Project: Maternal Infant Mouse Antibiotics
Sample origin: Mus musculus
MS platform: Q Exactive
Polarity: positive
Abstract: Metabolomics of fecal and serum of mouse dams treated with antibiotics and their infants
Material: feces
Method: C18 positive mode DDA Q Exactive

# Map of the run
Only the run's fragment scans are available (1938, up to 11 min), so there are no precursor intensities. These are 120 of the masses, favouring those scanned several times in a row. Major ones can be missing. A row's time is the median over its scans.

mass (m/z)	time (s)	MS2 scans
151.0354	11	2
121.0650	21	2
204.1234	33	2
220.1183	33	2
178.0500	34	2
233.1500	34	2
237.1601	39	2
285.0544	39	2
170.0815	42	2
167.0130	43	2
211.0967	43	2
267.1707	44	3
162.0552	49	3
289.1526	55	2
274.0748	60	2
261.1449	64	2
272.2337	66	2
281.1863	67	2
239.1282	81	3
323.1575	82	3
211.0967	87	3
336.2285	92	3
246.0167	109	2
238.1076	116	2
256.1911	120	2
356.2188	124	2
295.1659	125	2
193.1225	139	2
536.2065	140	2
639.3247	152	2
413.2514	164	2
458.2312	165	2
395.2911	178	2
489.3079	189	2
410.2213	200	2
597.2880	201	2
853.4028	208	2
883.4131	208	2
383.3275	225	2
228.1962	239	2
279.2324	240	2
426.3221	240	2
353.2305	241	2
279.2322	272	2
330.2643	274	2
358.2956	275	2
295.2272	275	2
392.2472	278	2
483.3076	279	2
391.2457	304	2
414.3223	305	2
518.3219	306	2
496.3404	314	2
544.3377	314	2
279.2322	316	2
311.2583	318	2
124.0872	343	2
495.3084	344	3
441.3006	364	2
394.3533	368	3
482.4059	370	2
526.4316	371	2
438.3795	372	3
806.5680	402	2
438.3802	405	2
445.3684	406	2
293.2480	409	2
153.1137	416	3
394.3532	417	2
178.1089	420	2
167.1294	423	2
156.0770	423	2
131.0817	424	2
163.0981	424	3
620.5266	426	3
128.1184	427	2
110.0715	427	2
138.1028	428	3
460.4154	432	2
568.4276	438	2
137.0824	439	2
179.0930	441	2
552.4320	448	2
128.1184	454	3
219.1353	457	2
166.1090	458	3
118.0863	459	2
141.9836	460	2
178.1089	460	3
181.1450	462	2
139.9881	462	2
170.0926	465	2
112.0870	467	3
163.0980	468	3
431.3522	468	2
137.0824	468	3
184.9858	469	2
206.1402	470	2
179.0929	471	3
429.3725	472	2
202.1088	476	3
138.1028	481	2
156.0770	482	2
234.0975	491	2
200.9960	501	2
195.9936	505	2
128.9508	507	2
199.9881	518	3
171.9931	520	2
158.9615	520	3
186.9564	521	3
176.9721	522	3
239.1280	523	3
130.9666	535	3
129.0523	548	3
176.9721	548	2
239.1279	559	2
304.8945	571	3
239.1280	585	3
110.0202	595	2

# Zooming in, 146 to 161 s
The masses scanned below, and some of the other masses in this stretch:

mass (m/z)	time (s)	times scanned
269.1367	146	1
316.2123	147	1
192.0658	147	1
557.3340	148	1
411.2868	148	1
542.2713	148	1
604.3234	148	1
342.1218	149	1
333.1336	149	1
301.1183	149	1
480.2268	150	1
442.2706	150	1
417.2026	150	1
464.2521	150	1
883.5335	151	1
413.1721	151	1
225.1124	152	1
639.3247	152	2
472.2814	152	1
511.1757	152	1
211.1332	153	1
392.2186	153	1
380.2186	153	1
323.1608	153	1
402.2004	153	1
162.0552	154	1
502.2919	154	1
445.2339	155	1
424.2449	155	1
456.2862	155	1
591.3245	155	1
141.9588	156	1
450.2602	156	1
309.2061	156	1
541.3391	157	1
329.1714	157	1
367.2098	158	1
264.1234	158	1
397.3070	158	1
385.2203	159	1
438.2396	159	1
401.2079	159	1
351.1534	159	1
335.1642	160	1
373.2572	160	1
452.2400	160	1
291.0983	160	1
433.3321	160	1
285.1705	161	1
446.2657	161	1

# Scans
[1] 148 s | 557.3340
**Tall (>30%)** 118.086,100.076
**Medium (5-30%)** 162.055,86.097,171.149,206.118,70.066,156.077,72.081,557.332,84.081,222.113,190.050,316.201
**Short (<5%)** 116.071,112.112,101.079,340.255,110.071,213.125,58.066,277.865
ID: Tentative composition C30H45N4O6+. Another ion of the same compound would help confirm this.
Assigned peaks: 557.332 C30H45N4O6+ (precursor); 222.113 C12H16NO3+; 206.118 C12H16NO2+; 190.050 C10H8NO3+; 171.149 C9H19N2O+; 162.055 C9H8NO2+; 156.077 C6H10N3O2+; 118.086 C5H12NO2+; 116.071 C5H10NO2+; 112.112 C7H14N+; 100.076 C5H10NO+; 86.097 C5H12N+; 84.081 C5H10N+; 72.081 C4H10N+; 70.066 C4H8N+

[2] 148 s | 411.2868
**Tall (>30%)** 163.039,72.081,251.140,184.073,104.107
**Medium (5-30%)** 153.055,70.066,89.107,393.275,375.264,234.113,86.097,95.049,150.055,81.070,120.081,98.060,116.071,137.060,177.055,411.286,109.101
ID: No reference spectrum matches. No formula scored well. Precursor loses H2O to 393.275. Low-mass fragments fit 153.055 C8H9O3+, 137.060 C8H9O2+, 120.081 C8H10N+, 116.071 C5H10NO2+, 109.101 C8H13+, 104.107 C5H14NO+, 98.060 C5H8NO+, 95.049 C6H7O+, 89.107 C4H13N2+, 86.097 C5H12N+, 81.070 C6H9+, 72.081 C4H10N+, 70.066 C4H8N+.

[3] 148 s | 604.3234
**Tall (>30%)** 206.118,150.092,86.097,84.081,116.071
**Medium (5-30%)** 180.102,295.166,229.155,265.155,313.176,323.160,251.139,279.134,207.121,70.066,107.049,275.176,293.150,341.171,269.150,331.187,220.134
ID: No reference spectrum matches. Tentative formulas, best first: C31H46N3O9+ 0.47. Low-mass fragments fit 150.092 C9H12NO+, 116.071 C5H10NO2+, 107.049 C7H7O+, 86.097 C5H12N+, 84.081 C5H10N+, 70.066 C4H8N+.

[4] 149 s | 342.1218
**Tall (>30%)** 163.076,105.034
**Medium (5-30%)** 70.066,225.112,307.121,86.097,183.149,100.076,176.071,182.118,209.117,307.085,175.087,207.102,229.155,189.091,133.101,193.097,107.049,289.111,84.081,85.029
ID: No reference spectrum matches. Tentative formulas, best first: C15H21ClN3O4+ 0.16. Precursor loses H2O + NH3 to 307.085. Low-mass fragments fit 133.101 C10H13+, 107.049 C7H7O+, 100.076 C5H10NO+, 86.097 C5H12N+, 85.029 C4H5O2+, 84.081 C5H10N+, 70.066 C4H8N+.

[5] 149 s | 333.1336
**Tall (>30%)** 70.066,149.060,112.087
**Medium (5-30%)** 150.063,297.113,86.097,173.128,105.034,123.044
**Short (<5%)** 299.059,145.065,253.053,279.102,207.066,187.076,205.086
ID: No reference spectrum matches. No formula scored well. Low-mass fragments fit 173.128 C8H17N2O2+, 123.044 C7H7O2+, 112.087 C5H10N3+, 86.097 C5H12N+, 70.066 C4H8N+.

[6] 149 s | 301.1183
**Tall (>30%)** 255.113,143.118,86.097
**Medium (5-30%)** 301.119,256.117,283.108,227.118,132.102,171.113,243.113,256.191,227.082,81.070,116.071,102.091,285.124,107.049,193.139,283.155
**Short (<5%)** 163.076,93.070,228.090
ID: Ion C16H17N2O4+, likely [M+H]+ of C16H16N2O4; structure open.

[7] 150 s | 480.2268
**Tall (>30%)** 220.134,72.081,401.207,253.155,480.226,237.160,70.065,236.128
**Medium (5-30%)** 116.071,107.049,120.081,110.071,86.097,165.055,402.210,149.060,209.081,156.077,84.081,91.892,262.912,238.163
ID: Ion C25H35KN3O4+, likely [M+K]+ of C25H35N3O4; structure open. Class: Phenols. Another ion of the same compound would help confirm this.
Assigned peaks: 480.226 C25H35KN3O4+ (precursor); 401.207 C20H32KN3O3+•; 253.155 C13H21N2O3+; 237.160 C13H21N2O2+; 236.128 C13H18NO3+; 220.134 C13H18NO2+; 209.081 C11H13O4+; 165.055 C9H9O3+; 156.077 C6H10N3O2+; 149.060 C9H9O2+; 120.081 C8H10N+; 116.071 C5H10NO2+; 110.071 C5H8N3+; 107.049 C7H7O+; 86.097 C5H12N+; 84.081 C5H10N+; 72.081 C4H10N+; 70.065 C4H8N+

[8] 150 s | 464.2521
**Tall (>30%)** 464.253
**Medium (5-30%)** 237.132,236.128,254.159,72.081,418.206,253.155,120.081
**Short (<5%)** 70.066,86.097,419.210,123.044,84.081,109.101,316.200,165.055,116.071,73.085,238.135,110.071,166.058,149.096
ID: Appears at about the same time as scan 7, and together they fit one molecule, C25H35N3O4, as [M+K]+ there and [M+Na]+ here. That would make the ion C25H35N3NaO4+.
Assigned peaks: 464.253 C25H35N3NaO4+ (precursor); 316.200 C16H27N3NaO2+ (C9H8O2 lost); 253.155 C13H21N2O3+; 236.128 C13H18NO3+; 166.058 C5H9N3NaO2+; 165.055 C9H9O3+; 149.096 C10H13O+; 123.044 C7H7O2+; 120.081 C8H10N+; 116.071 C5H10NO2+; 110.071 C5H8N3+; 109.101 C8H13+; 86.097 C5H12N+; 84.081 C5H10N+; 72.081 C4H10N+; 70.066 C4H8N+

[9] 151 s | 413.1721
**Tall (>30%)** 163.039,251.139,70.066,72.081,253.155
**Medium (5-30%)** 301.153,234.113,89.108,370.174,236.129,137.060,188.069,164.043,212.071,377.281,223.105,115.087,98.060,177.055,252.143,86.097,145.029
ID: Tentative composition C22H25N2O6+. A better scan would help confirm this.
Candidates for C22H24N2O6 [M+H]+, with the chance of each: Dicaffeoylputrescine, O=C(C=Cc1ccc(O)c(O)c1)NCCCCNC(=O)C=Cc1ccc(O)c(O)c1 (40%); not listed (60%)
Assigned peaks: 251.139 C13H19N2O3+ (C9H6O3 lost); 236.129 C13H18NO3+ (C9H7NO3 lost); 234.113 C13H16NO3+ (C9H9NO3 lost); 212.071 C13H10NO2+; 177.055 C10H9O3+; 163.039 C9H7O3+; 145.029 C9H5O2+; 137.060 C8H9O2+; 115.087 C5H11N2O+; 98.060 C5H8NO+; 89.108 C4H13N2+; 86.097 C5H12N+; 72.081 C4H10N+; 70.066 C4H8N+

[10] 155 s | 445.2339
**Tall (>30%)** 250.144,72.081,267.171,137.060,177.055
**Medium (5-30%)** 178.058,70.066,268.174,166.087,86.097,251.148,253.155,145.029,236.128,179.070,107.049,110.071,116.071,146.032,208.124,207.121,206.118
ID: Tentatively JBIR-94, COc1cc(CCC(=O)NCCCCNC(=O)CCc2ccc(O)c(OC)c2)ccc1O (C24H32N2O6, [M+H]+).
Candidates for C24H32N2O6 [M+H]+, with the chance of each: JBIR-94, COc1cc(CCC(=O)NCCCCNC(=O)CCc2ccc(O)c(OC)c2)ccc1O (55%); COc1ccc(CCC(=O)NCCCCNC(=O)CCc2ccc(OC)c(O)c2)cc1O (in silico) (3%); not listed (42%)
Assigned peaks: 267.171 C14H23N2O3+ (C10H10O3 lost); 253.155 C13H21N2O3+ (C11H12O3 lost); 250.144 C14H20NO3+ (C10H13NO3 lost); 236.128 C13H18NO3+; 206.118 C12H16NO2+; 179.070 C10H11O3+; 177.055 C10H9O3+; 166.087 C9H12NO2+; 145.029 C9H5O2+; 137.060 C8H9O2+; 116.071 C5H10NO2+; 107.049 C7H7O+; 86.097 C5H12N+; 72.081 C4H10N+; 70.066 C4H8N+

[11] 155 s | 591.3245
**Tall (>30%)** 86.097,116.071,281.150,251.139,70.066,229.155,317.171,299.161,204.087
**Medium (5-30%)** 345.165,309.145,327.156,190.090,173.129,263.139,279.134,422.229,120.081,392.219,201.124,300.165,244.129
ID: Ion C26H47N4O11+, likely [M+H]+ of C26H46N4O11; structure open.
Assigned peaks: 327.156 C15H23N2O6+; 317.171 C14H25N2O6+; 309.145 C15H21N2O5+; 299.161 C14H23N2O5+; 281.150 C14H21N2O4+; 279.134 C14H19N2O4+; 263.139 C14H19N2O3+; 251.139 C13H19N2O3+; 244.129 C10H18N3O4+; 229.155 C11H21N2O3+; 204.087 C8H14NO5+; 201.124 C9H17N2O3+; 173.129 C8H17N2O2+; 120.081 C8H10N+; 116.071 C5H10NO2+; 86.097 C5H12N+; 70.066 C4H8N+

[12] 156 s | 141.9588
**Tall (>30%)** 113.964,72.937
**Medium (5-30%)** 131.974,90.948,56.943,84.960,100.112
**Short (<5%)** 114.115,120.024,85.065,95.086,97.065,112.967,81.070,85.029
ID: Reads as inorganic or metal-containing ion.

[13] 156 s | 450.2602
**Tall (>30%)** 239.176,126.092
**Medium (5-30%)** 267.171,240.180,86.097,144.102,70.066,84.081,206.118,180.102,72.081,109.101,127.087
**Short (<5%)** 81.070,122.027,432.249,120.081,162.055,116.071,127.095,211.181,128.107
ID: Tentative composition C23H36N3O6+.
Assigned peaks: 432.249 C23H34N3O5+ (H2O lost); 267.171 C14H23N2O3+ (C9H13NO3 lost); 239.176 C13H23N2O2+; 206.118 C12H16NO2+; 180.102 C10H14NO2+; 144.102 C7H14NO2+; 127.087 C6H11N2O+; 126.092 C7H12NO+; 109.101 C8H13+; 86.097 C5H12N+; 84.081 C5H10N+; 81.070 C6H9+; 72.081 C4H10N+; 70.066 C4H8N+

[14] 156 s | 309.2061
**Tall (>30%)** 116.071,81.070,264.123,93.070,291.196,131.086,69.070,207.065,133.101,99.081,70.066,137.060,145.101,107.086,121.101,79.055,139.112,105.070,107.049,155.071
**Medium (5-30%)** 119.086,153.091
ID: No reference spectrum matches. No formula scored well. Precursor loses H2O to 291.196. Low-mass fragments fit 155.071 C8H11O3+, 145.101 C11H13+, 139.112 C9H15O+, 137.060 C8H9O2+, 133.101 C10H13+, 131.086 C10H11+, 121.101 C9H13+, 119.086 C9H11+, 116.071 C5H10NO2+, 107.086 C8H11+, 107.049 C7H7O+, 105.070 C8H9+, 99.081 C6H11O+, 93.070 C7H9+, 81.070 C6H9+, 79.055 C6H7+, 70.066 C4H8N+, 69.070 C5H9+.

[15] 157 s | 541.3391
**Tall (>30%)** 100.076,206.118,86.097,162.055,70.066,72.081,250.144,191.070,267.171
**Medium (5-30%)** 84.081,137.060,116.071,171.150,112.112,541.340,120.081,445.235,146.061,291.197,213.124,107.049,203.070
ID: Tentative composition C30H45N4O5+.
Assigned peaks: 541.340 C30H45N4O5+ (precursor); 291.197 C18H27O3+; 267.171 C14H23N2O3+; 250.144 C14H20NO3+; 213.124 C10H17N2O3+; 206.118 C12H16NO2+; 203.070 C12H11O3+; 191.070 C11H11O3+; 171.150 C9H19N2O+; 162.055 C9H8NO2+; 146.061 C9H8NO+; 137.060 C8H9O2+; 120.081 C8H10N+; 116.071 C5H10NO2+; 112.112 C7H14N+; 107.049 C7H7O+; 100.076 C5H10NO+; 86.097 C5H12N+; 84.081 C5H10N+; 72.081 C4H10N+; 70.066 C4H8N+

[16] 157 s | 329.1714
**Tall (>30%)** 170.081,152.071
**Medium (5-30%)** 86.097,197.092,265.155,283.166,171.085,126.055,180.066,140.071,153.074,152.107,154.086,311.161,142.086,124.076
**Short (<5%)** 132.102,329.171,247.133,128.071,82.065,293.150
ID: Ion C15H25N2O6+, likely [M+H]+ of C15H24N2O6; structure open.
Assigned peaks: 329.171 C15H25N2O6+ (precursor); 311.161 C15H23N2O5+ (H2O lost); 283.166 C14H23N2O4+ (CH2O2 lost); 265.155 C14H21N2O3+ (CH2O2 + H2O lost); 197.092 C9H13N2O3+ (C6H12O3 lost); 180.066 C9H10NO3+ (C6H15NO3 lost); 170.081 C8H12NO3+ (C7H13NO3 lost); 154.086 C8H12NO2+ (C7H13NO4 lost); 152.107 C9H14NO+ (C6H11NO5 lost); 152.071 C8H10NO2+ (C7H15NO4 lost); 142.086 C7H12NO2+ (C8H13NO4 lost); 140.071 C7H10NO2+ (C8H15NO4 lost); 132.102 C6H14NO2+ (C9H11NO4 lost); 126.055 C6H8NO2+; 124.076 C7H10NO+; 86.097 C5H12N+

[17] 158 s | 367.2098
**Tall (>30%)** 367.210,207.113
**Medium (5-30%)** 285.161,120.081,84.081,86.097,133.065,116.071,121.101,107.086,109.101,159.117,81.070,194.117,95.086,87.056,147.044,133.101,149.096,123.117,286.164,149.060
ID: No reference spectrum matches. No formula scored well. Low-mass fragments fit 159.117 C12H15+, 149.096 C10H13O+, 133.101 C10H13+, 123.117 C9H15+, 121.101 C9H13+, 120.081 C8H10N+, 116.071 C5H10NO2+, 109.101 C8H13+, 107.086 C8H11+, 95.086 C7H11+, 87.056 C3H7N2O+, 86.097 C5H12N+, 84.081 C5H10N+, 81.070 C6H9+.

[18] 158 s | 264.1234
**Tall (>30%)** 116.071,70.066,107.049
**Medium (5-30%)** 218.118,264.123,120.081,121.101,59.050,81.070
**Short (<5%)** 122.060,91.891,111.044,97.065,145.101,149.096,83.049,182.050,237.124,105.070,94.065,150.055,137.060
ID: The ion is C14H18NO4+. Class: Carboxylic acids and derivatives.
Assigned peaks: 264.123 C14H18NO4+ (precursor); 218.118 C13H16NO2+ (CH2O2 lost); 122.060 C7H8NO+ (C7H10O3 lost); 121.101 C9H13+ (C5H5NO4 lost); 120.081 C8H10N+ (C6H8O4 lost); 116.071 C5H10NO2+ (C9H8O2 lost); 111.044 C6H7O2+ (C8H11NO2 lost); 107.049 C7H7O+ (C7H11NO3 lost); 97.065 C6H9O+ (C8H9NO3 lost); 81.070 C6H9+ (C8H9NO4 lost); 70.066 C4H8N+ (C10H10O4 lost); 59.050 C3H7O+

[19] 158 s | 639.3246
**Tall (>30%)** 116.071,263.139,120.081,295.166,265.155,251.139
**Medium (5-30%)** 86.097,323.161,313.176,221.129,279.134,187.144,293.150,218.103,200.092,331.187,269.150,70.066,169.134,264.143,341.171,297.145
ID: Ion C30H47N4O11+, likely [M+H]+ of C30H46N4O11; structure open. Class: Carboxylic acids and derivatives.
Candidates for C30H46N4O11 [M+H]+, with the chance of each: CC(C)CC(NC(=O)C(NCC(=O)C(O)C(O)C(O)CO)C(C)O)C(=O)NC(Cc1ccccc1)C(=O)N1CCCC1C(=O)O (in silico) (18%); not listed (82%)
Assigned peaks: 341.171 C16H25N2O6+; 331.187 C15H27N2O6+; 323.161 C16H23N2O5+; 313.176 C15H25N2O5+; 297.145 C14H21N2O5+; 295.166 C15H23N2O4+; 293.150 C15H21N2O4+; 279.134 C14H19N2O4+; 269.150 C13H21N2O4+; 265.155 C14H21N2O3+; 263.139 C14H19N2O3+; 251.139 C13H19N2O3+; 221.129 C12H17N2O2+; 218.103 C9H16NO5+; 200.092 C9H14NO4+; 187.144 C9H19N2O2+; 169.134 C9H17N2O+; 120.081 C8H10N+; 116.071 C5H10NO2+; 86.097 C5H12N+; 70.066 C4H8N+

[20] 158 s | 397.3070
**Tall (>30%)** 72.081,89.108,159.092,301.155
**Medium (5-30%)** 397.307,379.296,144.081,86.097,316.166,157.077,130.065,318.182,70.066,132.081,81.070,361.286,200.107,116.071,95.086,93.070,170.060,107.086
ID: Ion C22H41N2O4+, likely [M+H]+ of C22H40N2O4; structure open.
Assigned peaks: 397.307 C22H41N2O4+ (precursor); 379.296 C22H39N2O3+ (H2O lost); 361.286 C22H37N2O2+ (2 H2O lost); 200.107 C13H14NO+; 170.060 C11H8NO+; 159.092 C10H11N2+; 157.077 C10H9N2+; 144.081 C10H10N+; 132.081 C9H10N+; 130.065 C9H8N+; 116.071 C5H10NO2+; 107.086 C8H11+; 95.086 C7H11+; 93.070 C7H9+; 89.108 C4H13N2+; 86.097 C5H12N+; 81.070 C6H9+; 72.081 C4H10N+; 70.066 C4H8N+

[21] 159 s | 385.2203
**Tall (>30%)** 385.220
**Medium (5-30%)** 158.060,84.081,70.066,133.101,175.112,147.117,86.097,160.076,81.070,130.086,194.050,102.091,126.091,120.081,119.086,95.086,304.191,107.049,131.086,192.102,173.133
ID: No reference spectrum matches. No formula scored well. Low-mass fragments fit 173.133 C13H17+, 147.117 C11H15+, 133.101 C10H13+, 131.086 C10H11+, 130.086 C6H12NO2+, 126.091 C7H12NO+, 120.081 C8H10N+, 119.086 C9H11+, 107.049 C7H7O+, 102.091 C5H12NO+, 95.086 C7H11+, 86.097 C5H12N+, 84.081 C5H10N+, 81.070 C6H9+, 70.066 C4H8N+.

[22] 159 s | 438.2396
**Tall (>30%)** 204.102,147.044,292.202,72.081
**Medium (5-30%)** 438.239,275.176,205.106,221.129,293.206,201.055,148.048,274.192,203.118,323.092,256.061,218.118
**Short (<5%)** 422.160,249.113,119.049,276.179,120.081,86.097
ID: Level 3: C25H31N3O4 | [M+H]+ | Dicoumaroyl Spermidine or isomer | O=C(C=Cc1ccc(O)cc1)NCCCCNCCCNC(=O)C=Cc1ccc(O)cc1.
Assigned peaks: 438.239 C25H32N3O4+ (precursor); 292.202 C16H26N3O2+ (C9H6O2 lost); 275.176 C16H23N2O2+ (C9H9NO2 lost); 274.192 C16H24N3O+ (C9H8O3 lost); 221.129 C12H17N2O2+; 204.102 C12H14NO2+; 203.118 C12H15N2O+; 147.044 C9H7O2+; 119.049 C8H7O+; 72.081 C4H10N+

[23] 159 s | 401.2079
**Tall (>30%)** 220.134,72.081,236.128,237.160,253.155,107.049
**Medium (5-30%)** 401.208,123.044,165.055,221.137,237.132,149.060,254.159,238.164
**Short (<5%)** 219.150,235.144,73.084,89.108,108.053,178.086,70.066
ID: Ion C22H29N2O5+, likely [M+H]+ of C22H28N2O5; structure open.
Candidates for C22H28N2O5 [M+H]+, with the chance of each: O=C(CCc1ccc(O)cc1)NCCCCNC(=O)CCc1ccc(O)c(O)c1 (in silico) (21%); not listed (79%)
Assigned peaks: 401.208 C22H29N2O5+ (precursor); 253.155 C13H21N2O3+ (C9H8O2 lost); 237.160 C13H21N2O2+ (C9H8O3 lost); 236.128 C13H18NO3+ (C9H11NO2 lost); 235.144 C13H19N2O2+ (C9H10O3 lost); 220.134 C13H18NO2+ (C9H11NO3 lost); 219.150 C13H19N2O+ (C9H10O4 lost); 165.055 C9H9O3+; 149.060 C9H9O2+; 123.044 C7H7O2+; 107.049 C7H7O+; 72.081 C4H10N+

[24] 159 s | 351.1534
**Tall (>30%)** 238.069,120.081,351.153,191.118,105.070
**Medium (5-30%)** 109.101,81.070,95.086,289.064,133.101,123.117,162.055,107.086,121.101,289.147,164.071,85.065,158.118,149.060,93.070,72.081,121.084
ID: Comes out with scan 16, and together they fit one molecule, C15H24N2O6, as [M+H]+ there and [M+Na]+ here. The ion is then C15H24N2NaO6+.
Assigned peaks: 351.153 C15H24N2NaO6+ (precursor); 238.069 C9H13NNaO5+ (C6H11NO lost); 191.118 C11H15N2O+ (C4H9NaO5 lost); 164.071 C9H10NO2+ (C6H14NNaO4 lost); 162.055 C9H8NO2+; 158.118 C8H16NO2+ (C7H8NNaO4 lost); 149.060 C9H9O2+; 133.101 C10H13+; 123.117 C9H15+; 121.101 C9H13+; 120.081 C8H10N+; 109.101 C8H13+; 107.086 C8H11+; 105.070 C8H9+; 95.086 C7H11+; 93.070 C7H9+; 85.065 C5H9O+; 81.070 C6H9+; 72.081 C4H10N+

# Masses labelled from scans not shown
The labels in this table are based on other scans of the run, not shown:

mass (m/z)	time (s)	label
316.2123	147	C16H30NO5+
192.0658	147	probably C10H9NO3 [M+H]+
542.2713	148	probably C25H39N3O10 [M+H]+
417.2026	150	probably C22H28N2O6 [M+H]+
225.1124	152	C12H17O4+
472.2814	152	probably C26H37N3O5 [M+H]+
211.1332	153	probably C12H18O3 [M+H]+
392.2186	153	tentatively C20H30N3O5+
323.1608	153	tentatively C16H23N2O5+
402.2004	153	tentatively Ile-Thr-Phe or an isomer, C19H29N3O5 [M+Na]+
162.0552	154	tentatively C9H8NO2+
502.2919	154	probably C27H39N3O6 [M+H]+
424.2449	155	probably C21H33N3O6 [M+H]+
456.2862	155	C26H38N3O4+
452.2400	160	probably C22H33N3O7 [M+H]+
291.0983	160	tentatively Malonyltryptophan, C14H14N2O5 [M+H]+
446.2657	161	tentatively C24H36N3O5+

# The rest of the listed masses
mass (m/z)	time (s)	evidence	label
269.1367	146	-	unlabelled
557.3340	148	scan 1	tentatively C30H45N4O6+
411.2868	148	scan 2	unlabelled
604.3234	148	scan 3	unlabelled
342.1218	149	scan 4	unlabelled
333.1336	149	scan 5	unlabelled
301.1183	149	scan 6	probably C16H16N2O4 [M+H]+
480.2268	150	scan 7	probably C25H35N3O4 [M+K]+
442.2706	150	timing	probably [M+H]+ of the molecule that gives 480.2268 (C25H35N3O4)
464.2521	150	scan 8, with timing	probably [M+Na]+ of the molecule that gives 480.2268 (C25H35N3O4)
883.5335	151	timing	probably [2M+H]+ of the molecule that gives 480.2268 (C25H35N3O4)
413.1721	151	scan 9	tentatively C22H25N2O6+
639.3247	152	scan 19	probably C30H46N4O11 [M+H]+
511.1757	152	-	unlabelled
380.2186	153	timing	probably [M+H]+ of the molecule that gives 402.2004 (tentatively Ile-Thr-Phe or an isomer)
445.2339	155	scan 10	tentatively JBIR-94, C24H32N2O6 [M+H]+
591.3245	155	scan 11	probably C26H46N4O11 [M+H]+
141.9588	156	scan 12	probably an inorganic or metal-containing ion
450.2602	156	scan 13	tentatively C23H36N3O6+
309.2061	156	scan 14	unlabelled
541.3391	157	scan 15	tentatively C30H45N4O5+
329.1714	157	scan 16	probably C15H24N2O6 [M+H]+
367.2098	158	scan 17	unlabelled
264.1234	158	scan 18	C14H18NO4+
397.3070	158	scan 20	probably C22H40N2O4 [M+H]+
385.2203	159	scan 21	unlabelled
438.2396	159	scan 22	tentatively Dicoumaroyl Spermidine or an isomer, C25H31N3O4 [M+H]+
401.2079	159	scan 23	probably C22H28N2O5 [M+H]+
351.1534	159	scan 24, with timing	probably [M+Na]+ of the molecule that gives 329.1714 (C15H24N2O6)
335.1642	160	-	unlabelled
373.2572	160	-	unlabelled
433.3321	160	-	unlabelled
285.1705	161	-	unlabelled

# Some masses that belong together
- At 150 s, 4 masses probably come from one molecule, C25H35N3O4: 480.2268 [M+K]+, 442.2706 [M+H]+, 464.2521 [M+Na]+ and 883.5335 [2M+H]+.
- At 153 s, 2 masses probably come from one molecule, tentatively Ile-Thr-Phe or an isomer (C19H29N3O5): 402.2004 [M+Na]+ and 380.2186 [M+H]+.
- At 157 s, 2 masses probably come from one molecule, C15H24N2O6: 329.1714 [M+H]+ and 351.1534 [M+Na]+.